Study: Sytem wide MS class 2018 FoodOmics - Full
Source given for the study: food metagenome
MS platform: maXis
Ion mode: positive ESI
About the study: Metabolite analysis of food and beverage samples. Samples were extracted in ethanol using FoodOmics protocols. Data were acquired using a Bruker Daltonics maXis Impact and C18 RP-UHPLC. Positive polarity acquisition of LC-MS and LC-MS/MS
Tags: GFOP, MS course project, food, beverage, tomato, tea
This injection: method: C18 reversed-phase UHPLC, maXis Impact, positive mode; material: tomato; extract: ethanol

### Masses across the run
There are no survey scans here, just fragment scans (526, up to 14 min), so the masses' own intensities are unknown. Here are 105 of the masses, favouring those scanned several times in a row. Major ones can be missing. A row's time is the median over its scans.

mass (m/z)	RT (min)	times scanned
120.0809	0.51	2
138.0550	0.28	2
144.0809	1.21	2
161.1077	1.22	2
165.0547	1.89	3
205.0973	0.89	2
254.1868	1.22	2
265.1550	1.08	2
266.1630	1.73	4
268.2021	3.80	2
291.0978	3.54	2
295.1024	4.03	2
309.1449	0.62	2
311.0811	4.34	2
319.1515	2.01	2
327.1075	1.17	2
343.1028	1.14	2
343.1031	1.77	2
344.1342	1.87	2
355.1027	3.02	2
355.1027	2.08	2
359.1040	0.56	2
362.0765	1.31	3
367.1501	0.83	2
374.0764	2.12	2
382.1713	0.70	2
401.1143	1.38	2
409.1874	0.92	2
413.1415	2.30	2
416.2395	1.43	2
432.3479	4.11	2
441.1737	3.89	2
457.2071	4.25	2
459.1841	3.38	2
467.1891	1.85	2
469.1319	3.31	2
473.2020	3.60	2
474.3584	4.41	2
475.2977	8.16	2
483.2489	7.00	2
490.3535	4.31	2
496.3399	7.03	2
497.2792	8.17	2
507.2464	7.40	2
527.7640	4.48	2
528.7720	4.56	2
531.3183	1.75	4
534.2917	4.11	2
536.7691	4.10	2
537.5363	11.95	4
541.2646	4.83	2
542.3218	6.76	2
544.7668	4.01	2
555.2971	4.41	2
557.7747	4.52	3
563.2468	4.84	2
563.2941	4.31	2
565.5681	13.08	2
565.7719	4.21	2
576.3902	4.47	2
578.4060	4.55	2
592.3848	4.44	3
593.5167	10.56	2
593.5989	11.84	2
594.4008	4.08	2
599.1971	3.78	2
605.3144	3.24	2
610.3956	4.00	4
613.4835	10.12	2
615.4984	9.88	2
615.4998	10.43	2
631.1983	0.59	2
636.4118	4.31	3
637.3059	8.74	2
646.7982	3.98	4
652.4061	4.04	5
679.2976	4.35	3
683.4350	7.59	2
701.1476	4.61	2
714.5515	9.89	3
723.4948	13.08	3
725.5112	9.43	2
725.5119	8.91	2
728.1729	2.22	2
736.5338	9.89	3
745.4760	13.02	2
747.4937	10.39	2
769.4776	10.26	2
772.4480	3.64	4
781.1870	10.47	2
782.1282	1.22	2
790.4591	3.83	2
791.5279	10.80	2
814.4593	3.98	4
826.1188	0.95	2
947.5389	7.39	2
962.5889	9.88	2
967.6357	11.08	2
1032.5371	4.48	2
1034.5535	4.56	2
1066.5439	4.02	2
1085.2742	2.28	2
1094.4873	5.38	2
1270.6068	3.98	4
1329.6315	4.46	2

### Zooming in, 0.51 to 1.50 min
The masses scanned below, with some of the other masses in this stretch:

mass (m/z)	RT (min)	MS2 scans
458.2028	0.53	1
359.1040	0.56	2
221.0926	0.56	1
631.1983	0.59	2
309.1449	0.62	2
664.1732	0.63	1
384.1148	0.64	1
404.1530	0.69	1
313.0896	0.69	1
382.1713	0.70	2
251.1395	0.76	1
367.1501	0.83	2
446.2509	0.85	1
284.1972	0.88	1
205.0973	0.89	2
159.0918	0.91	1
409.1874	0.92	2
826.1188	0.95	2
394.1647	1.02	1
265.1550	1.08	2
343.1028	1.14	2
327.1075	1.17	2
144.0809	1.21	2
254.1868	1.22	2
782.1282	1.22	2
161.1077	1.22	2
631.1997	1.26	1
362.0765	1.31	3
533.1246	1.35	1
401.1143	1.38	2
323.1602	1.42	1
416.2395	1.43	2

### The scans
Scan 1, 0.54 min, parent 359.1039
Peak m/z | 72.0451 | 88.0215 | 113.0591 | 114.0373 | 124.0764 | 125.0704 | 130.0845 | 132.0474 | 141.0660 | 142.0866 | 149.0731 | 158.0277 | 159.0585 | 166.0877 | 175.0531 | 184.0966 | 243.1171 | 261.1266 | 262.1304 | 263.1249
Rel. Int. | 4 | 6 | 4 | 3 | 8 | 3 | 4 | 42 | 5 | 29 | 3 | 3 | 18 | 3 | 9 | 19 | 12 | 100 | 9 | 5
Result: Likely Phosphopantetheine, CC(C)(COP(=O)(O)O)C(O)C(=O)NCCC(=O)NCCS (C11H23N2O7PS, [M+H]+). (p = 0.80). Class: Organic phosphoric acids and derivatives.
Possible structures for C11H23N2O7PS [M+H]+ (probability): Phosphopantetheine, CC(C)(COP(=O)(O)O)C(O)C(=O)NCCC(=O)NCCS 0.80 | other 0.20
Peak assignments: 261.1266 C11H21N2O3S+ | 243.1171 C9H24O3PS+ | 184.0966 C9H14NO3+ | 175.0531 C6H11N2O2S+ | 159.0585 C6H11N2OS+ | 142.0866 C7H12NO2+ | 141.0660 C6H9N2O2+ | 132.0474 C5H10NOS+ | 124.0764 C7H10NO+ | 88.0215 C3H6NS+

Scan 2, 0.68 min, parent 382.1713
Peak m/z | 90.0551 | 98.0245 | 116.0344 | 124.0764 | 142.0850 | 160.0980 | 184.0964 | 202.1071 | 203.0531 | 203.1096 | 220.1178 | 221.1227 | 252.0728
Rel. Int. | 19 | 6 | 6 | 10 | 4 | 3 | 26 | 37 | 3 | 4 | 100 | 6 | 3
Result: [M+H]+ of C15H27NO10; a weak lead is CC(C)(COC1OC(CO)C(O)C(O)C1O)C(O)C(=O)NCCC(=O)O or something close to it. (p = 0.57).
Possible structures for C15H27NO10 [M+H]+ (probability): CC(C)(COC1OC(CO)C(O)C(O)C1O)C(O)C(=O)NCCC(=O)O 0.24 | other 0.76
Peak assignments: 220.1178 C9H18NO5+ | 202.1071 C9H16NO4+ | 184.0964 C9H14NO3+ | 124.0764 C7H10NO+ | 116.0344 C4H6NO3+ | 98.0245 C4H4NO2+ | 90.0551 C3H8NO2+

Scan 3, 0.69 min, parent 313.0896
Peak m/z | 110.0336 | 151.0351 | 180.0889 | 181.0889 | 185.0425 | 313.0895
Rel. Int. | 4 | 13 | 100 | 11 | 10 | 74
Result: Composition C12H18NaO8+; not identified further. Another ion of the same compound would help confirm this. Much of the strong signal is not assigned to this ion.

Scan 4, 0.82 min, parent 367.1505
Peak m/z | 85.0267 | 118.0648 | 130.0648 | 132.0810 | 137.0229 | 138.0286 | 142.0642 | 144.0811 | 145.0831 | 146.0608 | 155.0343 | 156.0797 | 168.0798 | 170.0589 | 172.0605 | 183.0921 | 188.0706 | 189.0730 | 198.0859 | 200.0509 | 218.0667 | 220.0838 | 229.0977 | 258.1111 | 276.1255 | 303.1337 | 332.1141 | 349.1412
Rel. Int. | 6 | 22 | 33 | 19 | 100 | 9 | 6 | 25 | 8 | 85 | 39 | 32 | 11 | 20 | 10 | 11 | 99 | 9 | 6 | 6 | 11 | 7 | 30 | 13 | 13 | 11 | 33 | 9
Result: [M+H]+ of C17H22N2O7; best candidate, uncertain: 1-beta-D-Glucopyranosyl-L-tryptophan, NC(Cc1cn(C2OC(CO)C(O)C(O)C2O)c2ccccc12)C(=O)O. (p = 0.69).
Possible structures for C17H22N2O7 [M+H]+ (probability): 1-beta-D-Glucopyranosyl-L-tryptophan, NC(Cc1cn(C2OC(CO)C(O)C(O)C2O)c2ccccc12)C(=O)O 0.69 | Tryptophan 2-C-mannoside, NC(Cc1c(C2OC(CO)C(O)C(O)C2O)[nH]c2ccccc12)C(=O)O 0.09 | other 0.22
Peak assignments: 303.1337 C16H19N2O4+ | 229.0977 C13H13N2O2+ | 218.0667 C8H12NO6+ | 188.0706 C11H10NO2+ | 183.0921 C12H11N2+ | 172.0605 C7H10NO4+ | 155.0343 C7H7O4+ | 146.0608 C9H8NO+ | 144.0811 C10H10N+ | 142.0642 C10H8N+ | 137.0229 C7H5O3+ | 132.0810 C9H10N+ | 130.0648 C9H8N+ | 118.0648 C8H8N+

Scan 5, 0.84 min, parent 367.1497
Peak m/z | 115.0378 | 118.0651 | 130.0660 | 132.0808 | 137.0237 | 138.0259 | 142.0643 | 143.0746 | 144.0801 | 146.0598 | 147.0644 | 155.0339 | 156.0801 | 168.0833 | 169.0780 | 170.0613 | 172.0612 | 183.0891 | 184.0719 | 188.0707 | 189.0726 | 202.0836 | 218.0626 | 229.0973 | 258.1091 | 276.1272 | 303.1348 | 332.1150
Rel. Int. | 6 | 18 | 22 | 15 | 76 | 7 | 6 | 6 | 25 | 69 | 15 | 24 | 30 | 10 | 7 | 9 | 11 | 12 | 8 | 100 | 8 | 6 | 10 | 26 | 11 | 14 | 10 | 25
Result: [M+H]+ of C17H22N2O7; best candidate, uncertain: 1-beta-D-Glucopyranosyl-L-tryptophan, NC(Cc1cn(C2OC(CO)C(O)C(O)C2O)c2ccccc12)C(=O)O. (p = 0.69).
Possible structures for C17H22N2O7 [M+H]+ (probability): 1-beta-D-Glucopyranosyl-L-tryptophan, NC(Cc1cn(C2OC(CO)C(O)C(O)C2O)c2ccccc12)C(=O)O 0.69 | Tryptophan 2-C-mannoside, NC(Cc1c(C2OC(CO)C(O)C(O)C2O)[nH]c2ccccc12)C(=O)O 0.09 | other 0.22
Peak assignments: 303.1348 C16H19N2O4+ | 258.1091 C12H18O6+• | 229.0973 C13H13N2O2+ | 188.0707 C11H10NO2+ | 183.0891 C9H13NO3+• | 172.0612 C7H10NO4+ | 156.0801 C11H10N+ | 155.0339 C7H7O4+ | 146.0598 C9H8NO+ | 144.0801 C10H10N+ | 142.0643 C10H8N+ | 137.0237 C7H5O3+ | 132.0808 C9H10N+ | 130.0660 C9H8N+ | 118.0651 C8H8N+

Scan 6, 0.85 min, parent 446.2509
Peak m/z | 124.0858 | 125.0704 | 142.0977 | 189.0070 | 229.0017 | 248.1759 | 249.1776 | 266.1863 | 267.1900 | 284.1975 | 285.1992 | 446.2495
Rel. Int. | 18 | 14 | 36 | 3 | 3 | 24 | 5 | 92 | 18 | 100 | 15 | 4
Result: Likely formula C20H35N3O8 ([M+H]+, ion C20H36N3O8+). (p = 0.80).
Peak assignments: 446.2495 C20H36N3O8+ (precursor) | 284.1975 C14H26N3O3+ | 266.1863 C14H24N3O2+ | 248.1759 C14H22N3O+ | 142.0977 C6H12N3O+ | 125.0704 C6H9N2O+

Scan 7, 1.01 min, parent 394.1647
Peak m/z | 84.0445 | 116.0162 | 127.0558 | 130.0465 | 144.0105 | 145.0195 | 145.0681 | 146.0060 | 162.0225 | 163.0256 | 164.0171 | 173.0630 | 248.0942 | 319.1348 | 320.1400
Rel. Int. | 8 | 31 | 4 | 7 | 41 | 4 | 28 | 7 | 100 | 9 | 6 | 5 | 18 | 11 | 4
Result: Likely formula C15H27N3O7S ([M+H]+, ion C15H28N3O7S+). (p = 0.99).
Possible structures for C15H27N3O7S [M+H]+ (probability): NC(CCC(=O)NC(CSCCCCCO)C(=O)NCC(=O)O)C(=O)O 0.09 | CC(C)(CCO)SCC(NC(=O)CCC(N)C(=O)O)C(=O)NCC(=O)O 0.09 | CCCC(O)CSCC(NC(=O)CCC(N)C(=O)O)C(=O)NCC(=O)O 0.05 | other 0.77
Peak assignments: 173.0630 C8H13O2S+ | 164.0171 C8H6NOS+ | 162.0225 C5H8NO3S+ | 145.0681 C7H13OS+ | 144.0105 C5H6NO2S+ | 116.0162 C4H6NOS+ | 84.0445 C4H6NO+

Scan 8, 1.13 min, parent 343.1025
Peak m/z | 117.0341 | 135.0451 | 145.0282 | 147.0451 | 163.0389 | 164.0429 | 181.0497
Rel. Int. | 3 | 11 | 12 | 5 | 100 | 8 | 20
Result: [M+H]+ of C15H18O9; a weak lead is Caffeic acid hexoside, O=C(C=Cc1ccc(O)c(O)c1)OC1OC(CO)C(O)C(O)C1O or something close to it. (p = 0.60). Class: Cinnamic acids and derivatives.
Peak assignments: 181.0497 C9H9O4+ | 163.0389 C9H7O3+ | 147.0451 C9H7O2+ | 145.0282 C9H5O2+ | 135.0451 C8H7O2+

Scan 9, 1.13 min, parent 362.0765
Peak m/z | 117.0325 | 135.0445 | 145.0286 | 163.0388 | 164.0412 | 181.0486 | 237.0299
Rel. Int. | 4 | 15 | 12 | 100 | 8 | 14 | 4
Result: Ranked ion formulas (unconfirmed): C17H14F2N3O2S+, score 0.24.

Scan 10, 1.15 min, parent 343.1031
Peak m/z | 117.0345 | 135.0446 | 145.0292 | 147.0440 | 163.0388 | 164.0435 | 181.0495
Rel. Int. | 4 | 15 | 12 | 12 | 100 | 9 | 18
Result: [M+H]+ of C15H18O9; a weak lead is Caffeic acid hexoside, O=C(C=Cc1ccc(O)c(O)c1)OC1OC(CO)C(O)C(O)C1O or something close to it. (p = 0.60). Class: Cinnamic acids and derivatives.
Peak assignments: 181.0495 C9H9O4+ | 163.0388 C9H7O3+ | 147.0440 C9H7O2+ | 145.0292 C9H5O2+ | 135.0446 C8H7O2+

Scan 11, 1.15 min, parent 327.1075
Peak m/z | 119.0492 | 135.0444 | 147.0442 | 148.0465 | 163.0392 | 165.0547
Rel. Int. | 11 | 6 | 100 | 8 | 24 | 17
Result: Likely Coumaroyl Hexoside, O=C(C=Cc1ccc(O)cc1)OC1OC(CO)C(O)C(O)C1O or a close isomer (C15H18O8, [M+H]+). (p = 0.79). Class: Cinnamic acids and derivatives.
Possible structures for C15H18O8 [M+H]+ (probability): Coumaroyl Hexoside, O=C(C=Cc1ccc(O)cc1)OC1OC(CO)C(O)C(O)C1O 0.29 | O=C(O)C=Cc1ccc(OC2OC(CO)C(O)C(O)C2O)cc1 0.07 | O=C(C=Cc1ccccc1O)OC1OC(CO)C(O)C(O)C1O 0.04 | O=C(C=Cc1ccc(O)cc1)OCC1OC(O)C(O)C(O)C1O 0.03 | O=c1ccc2c(o1)CC(OC1OC(CO)C(O)C(O)C1O)C=C2 0.03 | other 0.54
Peak assignments: 165.0547 C9H9O3+ | 163.0392 C9H7O3+ | 147.0442 C9H7O2+ | 135.0444 C8H7O2+ | 119.0492 C8H7O+

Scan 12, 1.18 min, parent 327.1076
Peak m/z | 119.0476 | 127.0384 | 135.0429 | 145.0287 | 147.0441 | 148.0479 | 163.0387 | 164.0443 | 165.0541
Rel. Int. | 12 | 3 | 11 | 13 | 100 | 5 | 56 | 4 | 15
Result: Likely Coumaroyl Hexoside, O=C(C=Cc1ccc(O)cc1)OC1OC(CO)C(O)C(O)C1O or a close isomer (C15H18O8, [M+H]+). (p = 0.76).
Possible structures for C15H18O8 [M+H]+ (probability): Coumaroyl Hexoside, O=C(C=Cc1ccc(O)cc1)OC1OC(CO)C(O)C(O)C1O 0.28 | O=C(O)C=Cc1ccc(OC2OC(CO)C(O)C(O)C2O)cc1 0.07 | O=C(C=Cc1ccccc1O)OC1OC(CO)C(O)C(O)C1O 0.04 | O=C(C=Cc1ccc(O)cc1)OCC1OC(O)C(O)C(O)C1O 0.03 | O=c1ccc2c(o1)CC(OC1OC(CO)C(O)C(O)C1O)C=C2 0.03 | other 0.55
Peak assignments: 165.0541 C9H9O3+ | 163.0387 C9H7O3+ | 147.0441 C9H7O2+ | 145.0287 C9H5O2+

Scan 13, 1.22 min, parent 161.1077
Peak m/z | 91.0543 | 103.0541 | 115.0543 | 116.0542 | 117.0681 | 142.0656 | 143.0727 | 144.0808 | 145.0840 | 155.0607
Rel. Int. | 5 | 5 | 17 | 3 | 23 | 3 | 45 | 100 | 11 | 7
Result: Likely Tryptamine, NCCc1c[nH]c2ccccc12 (C10H12N2, [M+H]+). (p = 0.83).
Possible structures for C10H12N2 [M+H]+ (probability): Tryptamine, NCCc1c[nH]c2ccccc12 0.83 | other 0.17
Peak assignments: 144.0808 C10H10N+ | 143.0727 C10H9N+• | 115.0543 C9H7+ | 103.0541 C8H7+ | 91.0543 C7H7+

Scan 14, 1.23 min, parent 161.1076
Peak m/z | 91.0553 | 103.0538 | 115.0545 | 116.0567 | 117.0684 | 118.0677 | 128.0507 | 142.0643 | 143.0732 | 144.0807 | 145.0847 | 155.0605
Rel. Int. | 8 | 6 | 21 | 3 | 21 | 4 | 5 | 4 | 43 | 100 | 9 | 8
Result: Likely Tryptamine, NCCc1c[nH]c2ccccc12 (C10H12N2, [M+H]+). (p = 0.83).
Possible structures for C10H12N2 [M+H]+ (probability): Tryptamine, NCCc1c[nH]c2ccccc12 0.83 | other 0.17
Peak assignments: 144.0807 C10H10N+ | 143.0732 C10H9N+• | 115.0545 C9H7+ | 103.0538 C8H7+

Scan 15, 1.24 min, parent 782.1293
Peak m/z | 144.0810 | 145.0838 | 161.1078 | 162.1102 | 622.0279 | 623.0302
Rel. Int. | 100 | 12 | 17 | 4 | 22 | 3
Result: Low-mass fragments fit 161.1078 C10H13N2+, 144.0810 C10H10N+.

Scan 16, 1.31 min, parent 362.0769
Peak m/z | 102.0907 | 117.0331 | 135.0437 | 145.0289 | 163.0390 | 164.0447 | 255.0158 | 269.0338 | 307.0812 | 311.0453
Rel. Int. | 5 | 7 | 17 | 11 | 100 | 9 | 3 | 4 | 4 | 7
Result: Low-mass fragments fit 117.0331 C8H5O+. Ranked ion formulas (unconfirmed): C19H12N3O5+, score 0.11.

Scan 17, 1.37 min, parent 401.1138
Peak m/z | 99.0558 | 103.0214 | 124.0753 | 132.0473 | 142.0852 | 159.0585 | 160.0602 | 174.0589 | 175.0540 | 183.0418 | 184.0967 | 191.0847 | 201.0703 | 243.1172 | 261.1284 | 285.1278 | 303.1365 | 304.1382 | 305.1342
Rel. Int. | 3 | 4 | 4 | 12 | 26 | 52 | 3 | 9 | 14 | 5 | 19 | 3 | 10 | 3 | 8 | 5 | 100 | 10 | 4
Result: [M+H]+ of C13H25N2O8PS; best candidate, uncertain: S-acetylphosphopantotheine, CC(=O)SCCNC(=O)CCNC(=O)C(O)C(C)(C)COP(=O)(O)O. (p = 0.69). Class: Carboxylic acids and derivatives.
Possible structures for C13H25N2O8PS [M+H]+ (probability): S-acetylphosphopantotheine, CC(=O)SCCNC(=O)CCNC(=O)C(O)C(C)(C)COP(=O)(O)O 0.69 | other 0.31
Peak assignments: 303.1365 C13H23N2O4S+ | 285.1278 C11H26O4PS+ | 184.0967 C9H14NO3+ | 183.0418 C5H12O5P+ | 175.0540 C6H11N2O2S+ | 174.0589 C7H12NO2S+ | 159.0585 C6H11N2OS+ | 132.0473 C5H10NOS+ | 124.0753 C7H10NO+

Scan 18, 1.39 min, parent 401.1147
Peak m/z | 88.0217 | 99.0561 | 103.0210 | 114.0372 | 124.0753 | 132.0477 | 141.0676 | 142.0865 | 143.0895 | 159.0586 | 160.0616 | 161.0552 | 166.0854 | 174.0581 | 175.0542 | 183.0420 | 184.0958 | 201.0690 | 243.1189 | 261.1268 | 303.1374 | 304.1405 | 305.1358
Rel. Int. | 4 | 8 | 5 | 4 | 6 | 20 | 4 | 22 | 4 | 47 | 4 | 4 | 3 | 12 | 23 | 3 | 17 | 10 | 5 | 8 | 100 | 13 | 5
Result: [M+H]+ of C13H25N2O8PS; best candidate, uncertain: S-acetylphosphopantotheine, CC(=O)SCCNC(=O)CCNC(=O)C(O)C(C)(C)COP(=O)(O)O. (p = 0.69).
Possible structures for C13H25N2O8PS [M+H]+ (probability): S-acetylphosphopantotheine, CC(=O)SCCNC(=O)CCNC(=O)C(O)C(C)(C)COP(=O)(O)O 0.69 | other 0.31
Peak assignments: 303.1374 C13H23N2O4S+ | 261.1268 C11H21N2O3S+ | 201.0690 C8H13N2O2S+ | 175.0542 C6H11N2O2S+ | 174.0581 C7H12NO2S+ | 159.0586 C6H11N2OS+ | 142.0865 C7H12NO2+ | 132.0477 C5H10NOS+ | 124.0753 C7H10NO+ | 114.0372 C5H8NS+ | 103.0210 C4H7OS+ | 99.0561 C4H7N2O+

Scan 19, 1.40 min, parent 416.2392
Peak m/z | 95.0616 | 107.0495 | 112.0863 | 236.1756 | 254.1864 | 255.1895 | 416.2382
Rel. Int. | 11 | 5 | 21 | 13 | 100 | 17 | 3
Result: Likely formula C19H33N3O7 ([M+H]+, ion C19H34N3O7+). (p = 0.80).
Peak assignments: 416.2382 C19H34N3O7+ (precursor) | 254.1864 C13H24N3O2+ | 236.1756 C13H22N3O+ | 112.0863 C5H10N3+ | 107.0495 C7H7O+

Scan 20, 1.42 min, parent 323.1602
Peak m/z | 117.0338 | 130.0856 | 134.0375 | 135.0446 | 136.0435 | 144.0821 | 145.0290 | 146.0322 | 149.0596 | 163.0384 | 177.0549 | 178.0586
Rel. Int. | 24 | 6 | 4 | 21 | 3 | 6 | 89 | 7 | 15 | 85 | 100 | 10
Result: Likely formula C16H22N2O5 ([M+H]+, ion C16H23N2O5+). (p = 0.78).
Peak assignments: 177.0549 C10H9O3+ | 163.0384 C9H7O3+ | 149.0596 C9H9O2+ | 145.0290 C9H5O2+ | 135.0446 C8H7O2+ | 130.0856 C6H12NO2+ | 117.0338 C8H5O+

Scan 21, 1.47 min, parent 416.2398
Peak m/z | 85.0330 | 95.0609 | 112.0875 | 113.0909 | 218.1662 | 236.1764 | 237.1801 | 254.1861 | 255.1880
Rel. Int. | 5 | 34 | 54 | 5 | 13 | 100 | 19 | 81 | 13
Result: Likely formula C19H33N3O7 ([M+H]+, ion C19H34N3O7+). (p = 0.81).
Peak assignments: 254.1861 C13H24N3O2+ | 236.1764 C13H22N3O+ | 112.0875 C5H10N3+ | 95.0609 C5H7N2+

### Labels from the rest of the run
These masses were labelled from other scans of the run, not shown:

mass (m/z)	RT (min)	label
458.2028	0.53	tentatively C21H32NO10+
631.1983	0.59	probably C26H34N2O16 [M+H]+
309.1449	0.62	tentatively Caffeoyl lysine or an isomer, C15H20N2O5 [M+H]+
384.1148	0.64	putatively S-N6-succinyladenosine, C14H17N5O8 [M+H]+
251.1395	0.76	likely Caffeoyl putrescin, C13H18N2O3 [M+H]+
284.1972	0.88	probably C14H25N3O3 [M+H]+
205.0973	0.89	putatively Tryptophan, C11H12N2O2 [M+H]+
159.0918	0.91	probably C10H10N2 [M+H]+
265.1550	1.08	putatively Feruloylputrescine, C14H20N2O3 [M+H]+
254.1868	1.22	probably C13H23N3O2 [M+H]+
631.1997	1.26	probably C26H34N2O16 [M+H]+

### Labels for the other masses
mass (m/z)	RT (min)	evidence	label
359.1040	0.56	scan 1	likely Phosphopantetheine, C11H23N2O7PS [M+H]+
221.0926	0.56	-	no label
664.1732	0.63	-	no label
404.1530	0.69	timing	probably [M+Na]+ of the molecule that gives 382.1713 (C15H27NO10)
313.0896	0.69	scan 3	probably C12H18NaO8+ (the spectrum may be mixed)
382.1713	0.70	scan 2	tentatively CC(C)(COC1OC(CO)C(O)C(O)C1O)C(O)C(=O)NCCC(=O)O or an isomer, C15H27NO10 [M+H]+
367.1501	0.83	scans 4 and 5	tentatively 1-beta-D-Glucopyranosyl-L-tryptophan, C17H22N2O7 [M+H]+
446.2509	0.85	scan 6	probably C20H35N3O8 [M+H]+
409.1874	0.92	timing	probably [2M+H]+ of the molecule that gives 205.0973 (putatively Tryptophan)
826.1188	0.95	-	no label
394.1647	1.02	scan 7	probably C15H27N3O7S [M+H]+
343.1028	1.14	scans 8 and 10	tentatively Caffeic acid hexoside or an isomer, C15H18O9 [M+H]+
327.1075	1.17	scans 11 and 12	likely Coumaroyl Hexoside or an isomer, C15H18O8 [M+H]+
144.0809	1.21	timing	probably [M+H-NH3]+ of the molecule that gives 161.1077 (likely Tryptamine)
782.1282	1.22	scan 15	no label
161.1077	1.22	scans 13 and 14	likely Tryptamine, C10H12N2 [M+H]+
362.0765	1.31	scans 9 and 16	no label
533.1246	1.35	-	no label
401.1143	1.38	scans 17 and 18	tentatively S-acetylphosphopantotheine, C13H25N2O8PS [M+H]+
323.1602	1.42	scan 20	probably C16H22N2O5 [M+H]+
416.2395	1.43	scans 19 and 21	probably C19H33N3O7 [M+H]+

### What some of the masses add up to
- At 0.70 min, 2 masses probably come from one molecule, tentatively CC(C)(COC1OC(CO)C(O)C(O)C1O)C(O)C(=O)NCCC(=O)O or an isomer (C15H27NO10): 382.1713 [M+H]+ and 404.1530 [M+Na]+.
- At 0.89 min, 2 masses probably come from one molecule, putatively Tryptophan (C11H12N2O2): 205.0973 [M+H]+ and 409.1874 [2M+H]+.
- At 1.22 min, 2 masses probably come from one molecule, likely Tryptamine (C10H12N2): 161.1077 [M+H]+ and 144.0809 [M+H-NH3]+.